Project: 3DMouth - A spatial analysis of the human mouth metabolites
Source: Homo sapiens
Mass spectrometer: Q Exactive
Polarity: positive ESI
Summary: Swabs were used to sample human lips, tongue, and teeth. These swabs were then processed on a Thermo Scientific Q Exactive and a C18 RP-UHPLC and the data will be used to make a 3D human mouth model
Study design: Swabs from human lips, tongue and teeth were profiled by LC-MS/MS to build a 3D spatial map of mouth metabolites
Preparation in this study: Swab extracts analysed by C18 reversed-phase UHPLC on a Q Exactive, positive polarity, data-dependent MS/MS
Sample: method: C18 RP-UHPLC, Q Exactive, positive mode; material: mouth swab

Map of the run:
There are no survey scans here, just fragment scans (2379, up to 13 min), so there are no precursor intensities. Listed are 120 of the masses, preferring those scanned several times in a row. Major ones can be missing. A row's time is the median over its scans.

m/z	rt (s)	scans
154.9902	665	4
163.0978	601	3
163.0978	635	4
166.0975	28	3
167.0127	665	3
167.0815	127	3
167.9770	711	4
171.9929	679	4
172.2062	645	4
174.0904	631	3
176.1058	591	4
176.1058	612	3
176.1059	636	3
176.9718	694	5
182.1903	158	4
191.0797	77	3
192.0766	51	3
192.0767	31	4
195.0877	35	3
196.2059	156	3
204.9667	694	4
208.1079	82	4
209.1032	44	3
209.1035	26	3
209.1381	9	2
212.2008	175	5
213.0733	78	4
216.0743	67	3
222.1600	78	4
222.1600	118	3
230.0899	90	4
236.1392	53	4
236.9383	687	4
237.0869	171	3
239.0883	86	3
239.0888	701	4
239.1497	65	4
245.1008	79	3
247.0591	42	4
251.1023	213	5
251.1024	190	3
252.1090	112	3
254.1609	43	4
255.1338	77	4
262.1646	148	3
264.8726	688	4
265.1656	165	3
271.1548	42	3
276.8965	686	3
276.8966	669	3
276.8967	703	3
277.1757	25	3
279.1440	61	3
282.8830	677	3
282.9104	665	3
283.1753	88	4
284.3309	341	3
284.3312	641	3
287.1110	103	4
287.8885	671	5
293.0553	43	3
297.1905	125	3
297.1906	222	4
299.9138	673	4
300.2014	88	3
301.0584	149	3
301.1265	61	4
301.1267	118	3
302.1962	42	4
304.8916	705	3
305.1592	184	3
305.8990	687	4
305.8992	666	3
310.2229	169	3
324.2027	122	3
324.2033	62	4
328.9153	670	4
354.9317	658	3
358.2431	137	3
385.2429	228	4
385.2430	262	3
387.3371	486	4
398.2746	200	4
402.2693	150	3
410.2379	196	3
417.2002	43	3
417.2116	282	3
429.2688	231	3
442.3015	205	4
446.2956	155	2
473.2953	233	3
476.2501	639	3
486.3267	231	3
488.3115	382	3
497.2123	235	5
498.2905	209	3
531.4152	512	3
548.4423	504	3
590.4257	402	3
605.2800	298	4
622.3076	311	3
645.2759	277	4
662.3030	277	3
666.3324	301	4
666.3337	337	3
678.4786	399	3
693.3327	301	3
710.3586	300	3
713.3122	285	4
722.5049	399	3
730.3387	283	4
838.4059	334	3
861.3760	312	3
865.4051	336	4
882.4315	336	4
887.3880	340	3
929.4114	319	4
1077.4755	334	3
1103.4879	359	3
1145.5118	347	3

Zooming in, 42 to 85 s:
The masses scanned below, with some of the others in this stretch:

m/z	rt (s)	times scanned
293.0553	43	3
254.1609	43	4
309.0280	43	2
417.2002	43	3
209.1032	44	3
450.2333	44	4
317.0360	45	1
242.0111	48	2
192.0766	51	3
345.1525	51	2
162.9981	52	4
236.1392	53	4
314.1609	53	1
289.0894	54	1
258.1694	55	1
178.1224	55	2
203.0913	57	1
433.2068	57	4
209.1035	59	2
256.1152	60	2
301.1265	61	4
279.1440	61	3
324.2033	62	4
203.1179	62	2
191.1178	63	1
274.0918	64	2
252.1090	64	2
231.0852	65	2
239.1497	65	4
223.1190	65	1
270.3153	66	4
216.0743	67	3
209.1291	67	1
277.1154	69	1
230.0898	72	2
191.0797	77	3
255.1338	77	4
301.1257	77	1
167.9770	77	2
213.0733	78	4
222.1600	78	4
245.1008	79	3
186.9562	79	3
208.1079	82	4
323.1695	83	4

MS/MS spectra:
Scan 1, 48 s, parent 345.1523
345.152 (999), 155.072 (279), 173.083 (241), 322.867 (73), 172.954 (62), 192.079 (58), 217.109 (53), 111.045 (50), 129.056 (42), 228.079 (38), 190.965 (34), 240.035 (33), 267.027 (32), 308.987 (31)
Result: Ion formula probably C14H26NaO8+. Another ion of the same compound would help confirm this. Estimated probability 0.87.
Peak formulas, by exact mass: 345.152: C14H26NaO8+ precursor | 217.109: C10H17O5+ | 173.083: C8H13O4+ | 129.056: C6H9O3+ | 111.045: C6H7O2+

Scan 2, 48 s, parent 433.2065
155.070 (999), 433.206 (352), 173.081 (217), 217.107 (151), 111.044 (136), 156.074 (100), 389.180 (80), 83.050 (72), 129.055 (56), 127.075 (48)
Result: Tentatively 1,4,7,14,17,20-hexaoxacyclohexacosane-8,13,21,26-tetrone, O=C1CCCCC(=O)OCCOCCOC(=O)CCCCC(=O)OCCOCCO1 (C20H32O10, [M+H]+). Estimated probability 0.67. Class: Carboxylic acids and derivatives.
Peak formulas, by exact mass: 433.206: C20H33O10+ precursor | 389.180: C18H29O9+ | 217.107: C10H17O5+ | 173.081: C8H13O4+ | 129.055: C6H9O3+ | 127.075: C7H11O2+ | 111.044: C6H7O2+ | 83.050: C5H7O+
Candidates for C20H32O10 [M+H]+, with the chance of each: 1,4,7,14,17,20-hexaoxacyclohexacosane-8,13,21,26-tetrone, O=C1CCCCC(=O)OCCOCCOC(=O)CCCCC(=O)OCCOCCO1: 0.67 | not listed: 0.33

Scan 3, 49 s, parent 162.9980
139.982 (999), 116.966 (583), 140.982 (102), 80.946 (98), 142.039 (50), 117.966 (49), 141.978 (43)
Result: Reads as inorganic or metal-containing ion. Estimated probability 0.80.

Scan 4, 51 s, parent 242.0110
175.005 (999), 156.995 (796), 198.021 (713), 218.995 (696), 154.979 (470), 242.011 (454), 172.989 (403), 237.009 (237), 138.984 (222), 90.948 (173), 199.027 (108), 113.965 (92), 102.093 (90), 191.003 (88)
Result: Likely iron adduct ion: FeC8H12NO4+. Estimated probability 0.91.

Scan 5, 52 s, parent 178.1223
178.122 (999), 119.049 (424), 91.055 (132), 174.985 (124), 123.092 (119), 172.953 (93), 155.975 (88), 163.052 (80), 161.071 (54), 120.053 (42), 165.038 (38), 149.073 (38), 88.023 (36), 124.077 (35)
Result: Ion formula C11H16NO+; adduct and structure open.

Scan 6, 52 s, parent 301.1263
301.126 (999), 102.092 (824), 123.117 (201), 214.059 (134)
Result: Likely formula C13H18N4O3 ([M+Na]+, ion C13H18N4NaO3+). Another ion of the same compound would help confirm this. Estimated probability 0.81.
Peak formulas, by exact mass: 301.126: C13H18N4NaO3+ precursor | 214.059: C9H9N3NaO2+ | 123.117: C9H15+ | 102.092: C5H12NO+

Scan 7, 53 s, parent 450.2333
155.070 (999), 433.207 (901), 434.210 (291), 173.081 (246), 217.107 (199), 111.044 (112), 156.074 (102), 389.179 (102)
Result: Likely 1,4,7,14,17,20-hexaoxacyclohexacosane-8,13,21,26-tetrone, O=C1CCCCC(=O)OCCOCCOC(=O)CCCCC(=O)OCCOCCO1 (C20H32O10, [M+NH4]+). Estimated probability 0.74. Class: Carboxylic acids and derivatives.
Peak formulas, by exact mass: 433.207: C20H33O10+ | 389.179: C18H29O9+ | 217.107: C10H17O5+ | 173.081: C8H13O4+ | 111.044: C6H7O2+
Candidates for C20H32O10 [M+NH4]+, with the chance of each: 1,4,7,14,17,20-hexaoxacyclohexacosane-8,13,21,26-tetrone, O=C1CCCCC(=O)OCCOCCOC(=O)CCCCC(=O)OCCOCCO1: 0.74 | not listed: 0.26

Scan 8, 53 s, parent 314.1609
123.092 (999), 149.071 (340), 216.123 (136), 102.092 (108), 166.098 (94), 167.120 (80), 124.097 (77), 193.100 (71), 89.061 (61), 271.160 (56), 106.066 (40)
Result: Ion formula probably C16H20N5O2+. A better scan would help confirm this. Estimated probability 0.78.
Peak formulas, by exact mass: 216.123: C11H14N5+ | 167.120: C9H15N2O+ | 166.098: C8H12N3O+ | 149.071: C8H9N2O+ | 123.092: C7H11N2+ | 106.066: C7H8N+ | 102.092: C5H12NO+

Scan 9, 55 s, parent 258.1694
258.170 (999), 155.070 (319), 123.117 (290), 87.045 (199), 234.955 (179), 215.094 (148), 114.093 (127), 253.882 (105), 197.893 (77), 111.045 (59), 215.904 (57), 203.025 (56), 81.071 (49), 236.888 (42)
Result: Ion formula probably C13H24NO4+. A better scan would help confirm this. Estimated probability 0.70.
Peak formulas, by exact mass: 258.170: C13H24NO4+ precursor | 123.117: C9H15+ | 114.093: C6H12NO+ | 111.045: C6H7O2+ | 87.045: C4H7O2+ | 81.071: C6H9+
Candidates for C13H23NO4 [M+H]+, with the chance of each: 4-oxo-4-(2,2,6,6-tetramethylpiperidin-4-yl)oxybutanoic acid, CC1(C)CC(OC(=O)CCC(=O)O)CC(C)(C)N1: 0.11 | not listed: 0.89

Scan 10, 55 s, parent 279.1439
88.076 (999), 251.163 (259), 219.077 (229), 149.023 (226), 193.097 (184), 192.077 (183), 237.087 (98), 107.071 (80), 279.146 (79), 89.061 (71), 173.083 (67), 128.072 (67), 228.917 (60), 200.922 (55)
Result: Comes out with scan 6, and together they fit one molecule, C13H18N4O3, as [M+Na]+ there and [M+H]+ here. So this ion is probably C13H19N4O3+.
Peak formulas, by exact mass: 279.146: C13H19N4O3+ precursor | 219.077: C11H11N2O3+ | 193.097: C10H13N2O2+ | 192.077: C9H10N3O2+ | 173.083: C9H9N4+ | 149.023: C8H5O3+ | 128.072: C6H10NO2+ | 107.071: C4H11O3+ | 88.076: C4H10NO+

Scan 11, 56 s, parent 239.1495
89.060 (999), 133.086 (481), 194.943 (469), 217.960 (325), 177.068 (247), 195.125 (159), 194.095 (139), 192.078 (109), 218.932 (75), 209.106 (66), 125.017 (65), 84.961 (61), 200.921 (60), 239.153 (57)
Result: Likely pentaethylene glycol, OCCOCCOCCOCCOCCO (C10H22O6, [M+H]+). Estimated probability 0.76. Class: Organooxygen compounds.
Peak formulas, by exact mass: 89.060: C4H9O2+ (*CCOCCO)
Candidates for C10H22O6 [M+H]+, with the chance of each: pentaethylene glycol, OCCOCCOCCOCCOCCO: 0.76 | not listed: 0.24

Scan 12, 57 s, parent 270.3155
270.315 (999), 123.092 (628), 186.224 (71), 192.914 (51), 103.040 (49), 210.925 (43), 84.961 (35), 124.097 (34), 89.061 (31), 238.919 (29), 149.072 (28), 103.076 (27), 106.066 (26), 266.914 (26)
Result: Ion formula probably C18H40N+. A better scan would help confirm this.

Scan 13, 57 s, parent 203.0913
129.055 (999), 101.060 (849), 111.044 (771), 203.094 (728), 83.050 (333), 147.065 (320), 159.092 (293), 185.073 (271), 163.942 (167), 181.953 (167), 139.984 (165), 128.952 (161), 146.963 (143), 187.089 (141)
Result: Likely formula C9H14O5 ([M+H]+, ion C9H15O5+). Estimated probability 0.70.
Peak formulas, by exact mass: 203.094: C9H15O5+ precursor | 147.065: C6H11O4+ | 129.055: C6H9O3+ | 111.044: C6H7O2+ | 101.060: C5H9O2+ | 83.050: C5H7O+

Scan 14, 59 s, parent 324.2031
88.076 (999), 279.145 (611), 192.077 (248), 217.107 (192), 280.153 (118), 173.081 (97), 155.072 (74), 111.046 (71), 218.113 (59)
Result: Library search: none. Ranked ion formulas (unconfirmed): C14H30NO7+ 0.30. Losses from the precursor: C2H7N to 279.145. Small ions: 88.076 C4H10NO+.

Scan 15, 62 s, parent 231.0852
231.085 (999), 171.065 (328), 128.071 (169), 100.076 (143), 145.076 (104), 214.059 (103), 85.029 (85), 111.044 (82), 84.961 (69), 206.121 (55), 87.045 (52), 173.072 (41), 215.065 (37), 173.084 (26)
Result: Likely formula C9H12N4O2 ([M+Na]+, ion C9H12N4NaO2+). A better scan would help confirm this. Estimated probability 0.82.
Peak formulas, by exact mass: 231.085: C9H12N4NaO2+ precursor | 214.059: C9H9N3NaO2+ | 173.084: C9H9N4+ | 171.065: C7H8N4Na+ | 145.076: C9H9N2+ | 128.071: C6H10NO2+ | 111.044: C6H7O2+ | 100.076: C5H10NO+ | 87.045: C4H7O2+ | 85.029: C4H5O2+

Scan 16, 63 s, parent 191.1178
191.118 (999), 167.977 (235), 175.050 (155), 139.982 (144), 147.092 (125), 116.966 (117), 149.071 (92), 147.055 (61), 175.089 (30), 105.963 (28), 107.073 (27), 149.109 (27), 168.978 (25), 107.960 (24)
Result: Ion formula probably C11H15N2O+. A better scan would help confirm this.

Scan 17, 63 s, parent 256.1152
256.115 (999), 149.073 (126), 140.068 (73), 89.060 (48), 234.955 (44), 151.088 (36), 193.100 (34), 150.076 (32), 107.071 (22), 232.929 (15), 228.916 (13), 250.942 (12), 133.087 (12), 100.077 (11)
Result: Ion formula C10H19NNaO5+; adduct and structure open. A better scan would help confirm this.

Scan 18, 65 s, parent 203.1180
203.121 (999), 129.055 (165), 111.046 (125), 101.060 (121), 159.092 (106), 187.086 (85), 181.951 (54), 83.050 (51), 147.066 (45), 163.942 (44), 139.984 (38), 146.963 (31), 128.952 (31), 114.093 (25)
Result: Ion formula probably C12H15N2O+. A better scan would help confirm this.

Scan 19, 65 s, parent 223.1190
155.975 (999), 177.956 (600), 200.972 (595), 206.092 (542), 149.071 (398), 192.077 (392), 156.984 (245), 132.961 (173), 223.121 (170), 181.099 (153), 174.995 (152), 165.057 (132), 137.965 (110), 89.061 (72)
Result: Ion formula probably C9H19O6+. A better scan would help confirm this. Some main peaks are unassigned, so the spectrum may be mixed.

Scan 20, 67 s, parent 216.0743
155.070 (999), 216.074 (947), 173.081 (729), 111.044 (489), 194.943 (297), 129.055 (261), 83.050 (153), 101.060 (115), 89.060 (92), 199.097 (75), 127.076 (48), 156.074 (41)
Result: Ion formula C9H11N3NaO2+; adduct and structure open. Another ion of the same compound would help confirm this.

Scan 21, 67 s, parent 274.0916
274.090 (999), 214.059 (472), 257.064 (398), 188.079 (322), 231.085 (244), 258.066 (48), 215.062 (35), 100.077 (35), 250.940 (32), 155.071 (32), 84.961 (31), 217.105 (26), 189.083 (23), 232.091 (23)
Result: Likely formula C10H13N5O3 ([M+Na]+, ion C10H13N5NaO3+). Another ion of the same compound would help confirm this. Estimated probability 0.81.
Peak formulas, by exact mass: 274.090: C10H13N5NaO3+ precursor | 257.064: C10H10N4NaO3+ | 231.085: C9H12N4NaO2+ | 214.059: C9H9N3NaO2+ | 100.077: C5H10NO+

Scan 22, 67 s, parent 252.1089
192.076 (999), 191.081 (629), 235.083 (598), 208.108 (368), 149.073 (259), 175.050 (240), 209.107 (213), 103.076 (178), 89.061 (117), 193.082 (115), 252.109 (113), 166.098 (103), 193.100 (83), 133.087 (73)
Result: Appears at about the same time as scan 21, and the two masses fit one molecule, C10H13N5O3, as [M+Na]+ there and [M+H]+ here. That would make the ion C10H14N5O3+.
Peak formulas, by exact mass: 252.109: C10H14N5O3+ precursor | 235.083: C10H11N4O3+ | 192.076: C9H10N3O2+ | 175.050: C9H7N2O2+ | 166.098: C8H12N3O+ | 149.073: C8H9N2O+ | 103.076: C5H11O2+ | 89.061: C4H9O2+

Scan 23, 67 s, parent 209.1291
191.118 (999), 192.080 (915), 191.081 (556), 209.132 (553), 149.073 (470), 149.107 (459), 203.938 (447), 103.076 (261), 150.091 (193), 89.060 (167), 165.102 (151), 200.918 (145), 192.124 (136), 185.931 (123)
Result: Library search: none. Formula: undetermined. Losses from the precursor: H2O to 191.118, C2H4O2 to 149.107. Small ions: 89.060 C4H9O2+. Often a marker: 89.060 (polyethylene glycol unit); isomers are possible.

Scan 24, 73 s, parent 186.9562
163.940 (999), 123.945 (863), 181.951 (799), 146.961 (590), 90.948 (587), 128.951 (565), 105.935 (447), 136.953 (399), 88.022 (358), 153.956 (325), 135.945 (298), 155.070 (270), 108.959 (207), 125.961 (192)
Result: Reads as inorganic or metal-containing ion. Estimated probability 0.80.

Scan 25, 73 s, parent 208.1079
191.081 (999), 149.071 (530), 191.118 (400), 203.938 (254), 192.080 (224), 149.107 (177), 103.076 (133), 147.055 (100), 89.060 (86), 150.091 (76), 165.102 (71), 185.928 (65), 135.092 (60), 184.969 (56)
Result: Ion formula probably C10H14N3O2+. Estimated probability 0.89.
Peak formulas, by exact mass: 191.081: C10H11N2O2+ | 165.102: C9H13N2O+ | 150.091: C9H12NO+ | 149.107: C9H13N2+ | 149.071: C8H9N2O+ | 147.055: C8H7N2O+ | 135.092: C8H11N2+ | 103.076: C5H11O2+

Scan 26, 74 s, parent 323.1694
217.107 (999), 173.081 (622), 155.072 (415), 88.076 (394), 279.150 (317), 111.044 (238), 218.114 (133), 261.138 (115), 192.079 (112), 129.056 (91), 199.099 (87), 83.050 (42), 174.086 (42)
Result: Ion formula probably C14H27O8+. Estimated probability 0.89.
Peak formulas, by exact mass: 217.107: C10H17O5+ | 173.081: C8H13O4+ | 129.056: C6H9O3+ | 111.044: C6H7O2+ | 83.050: C5H7O+

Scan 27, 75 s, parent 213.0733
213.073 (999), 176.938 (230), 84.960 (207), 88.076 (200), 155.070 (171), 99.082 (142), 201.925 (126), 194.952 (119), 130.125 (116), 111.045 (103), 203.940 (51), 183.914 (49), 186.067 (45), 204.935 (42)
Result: Ion formula probably C8H14NaO5+. A better scan would help confirm this.

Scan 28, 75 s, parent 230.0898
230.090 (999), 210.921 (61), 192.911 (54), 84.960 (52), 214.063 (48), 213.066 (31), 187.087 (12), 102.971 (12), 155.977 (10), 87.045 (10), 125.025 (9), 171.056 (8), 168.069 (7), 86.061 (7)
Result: Ion formula C10H13N3NaO2+; adduct and structure open. Another ion of the same compound would help confirm this.

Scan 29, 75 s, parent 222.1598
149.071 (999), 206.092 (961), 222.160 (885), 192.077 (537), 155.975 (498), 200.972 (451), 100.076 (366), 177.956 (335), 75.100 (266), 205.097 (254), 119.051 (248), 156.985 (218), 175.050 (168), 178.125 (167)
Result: Likely formula C12H19N3O ([M+H]+, ion C12H20N3O+). Some main peaks are unassigned, so the spectrum may be mixed.

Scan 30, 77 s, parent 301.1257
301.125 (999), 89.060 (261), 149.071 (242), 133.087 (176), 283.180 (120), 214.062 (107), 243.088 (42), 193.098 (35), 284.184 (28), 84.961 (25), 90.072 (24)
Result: Likely formula C13H18N4O3 ([M+Na]+, ion C13H18N4NaO3+). Another ion of the same compound would help confirm this. Estimated probability 0.76.
Peak formulas, by exact mass: 301.125: C13H18N4NaO3+ precursor | 193.098: C10H13N2O2+ | 149.071: C8H9N2O+

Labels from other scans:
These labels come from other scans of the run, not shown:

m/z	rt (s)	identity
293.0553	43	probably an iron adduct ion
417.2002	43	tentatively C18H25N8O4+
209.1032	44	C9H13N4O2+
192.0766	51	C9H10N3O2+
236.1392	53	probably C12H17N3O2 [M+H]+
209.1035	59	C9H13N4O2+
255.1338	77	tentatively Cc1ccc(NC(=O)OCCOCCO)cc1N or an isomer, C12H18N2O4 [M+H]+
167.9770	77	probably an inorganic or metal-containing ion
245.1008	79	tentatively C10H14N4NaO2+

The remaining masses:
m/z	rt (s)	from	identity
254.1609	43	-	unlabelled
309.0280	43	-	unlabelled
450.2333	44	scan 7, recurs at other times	likely 1,4,7,14,17,20-hexaoxacyclohexacosane-8,13,21,26-tetrone, C20H32O10 [M+NH4]+, usually a lab contaminant (perhaps background, or a peak's tail)
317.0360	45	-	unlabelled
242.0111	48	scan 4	probably an iron adduct ion
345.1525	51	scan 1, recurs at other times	tentatively C14H26NaO8+ (perhaps background, or a peak's tail)
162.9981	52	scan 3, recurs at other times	probably an inorganic or metal-containing ion (perhaps background, or a peak's tail)
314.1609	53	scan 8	tentatively C16H20N5O2+
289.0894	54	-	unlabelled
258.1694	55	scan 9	tentatively C13H24NO4+
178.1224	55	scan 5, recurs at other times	probably C11H16NO+ (perhaps background, or a peak's tail)
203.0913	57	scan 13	probably C9H14O5 [M+H]+
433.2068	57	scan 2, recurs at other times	tentatively 1,4,7,14,17,20-hexaoxacyclohexacosane-8,13,21,26-tetrone, C20H32O10 [M+H]+, usually a lab contaminant (perhaps background, or a peak's tail)
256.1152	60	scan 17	probably C10H19NNaO5+
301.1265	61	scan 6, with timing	probably [M+Na]+ of the molecule that gives 279.1440 (C13H18N4O3)
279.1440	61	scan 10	probably C13H18N4O3 [M+H]+
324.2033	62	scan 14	unlabelled
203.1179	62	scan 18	tentatively C12H15N2O+
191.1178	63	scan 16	tentatively C11H15N2O+
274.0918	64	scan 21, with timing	probably [M+Na]+ of the molecule that gives 252.1090 (C10H13N5O3)
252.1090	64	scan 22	probably C10H13N5O3 [M+H]+
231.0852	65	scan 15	probably C9H12N4O2 [M+Na]+
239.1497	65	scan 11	likely pentaethylene glycol, C10H22O6 [M+H]+, usually a lab contaminant
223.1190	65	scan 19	tentatively C9H19O6+ (the spectrum may be mixed)
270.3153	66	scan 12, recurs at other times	tentatively C18H40N+ (perhaps background, or a peak's tail)
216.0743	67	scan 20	probably C9H11N3NaO2+
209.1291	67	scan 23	unlabelled
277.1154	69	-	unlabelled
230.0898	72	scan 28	probably C10H13N3NaO2+
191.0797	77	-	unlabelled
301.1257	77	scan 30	probably C13H18N4O3 [M+Na]+
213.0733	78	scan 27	tentatively C8H14NaO5+
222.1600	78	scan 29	probably C12H19N3O [M+H]+ (the spectrum may be mixed)
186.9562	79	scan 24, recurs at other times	probably an inorganic or metal-containing ion (perhaps background, or a peak's tail)
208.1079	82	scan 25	tentatively C10H14N3O2+
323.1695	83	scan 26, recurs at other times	tentatively C14H27O8+ (perhaps background, or a peak's tail)

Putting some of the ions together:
- At 61 s, 2 masses probably come from one molecule, C13H18N4O3: 279.1440 [M+H]+ and 301.1265 [M+Na]+.
- At 64 s, 2 masses probably come from one molecule, C10H13N5O3: 252.1090 [M+H]+ and 274.0918 [M+Na]+.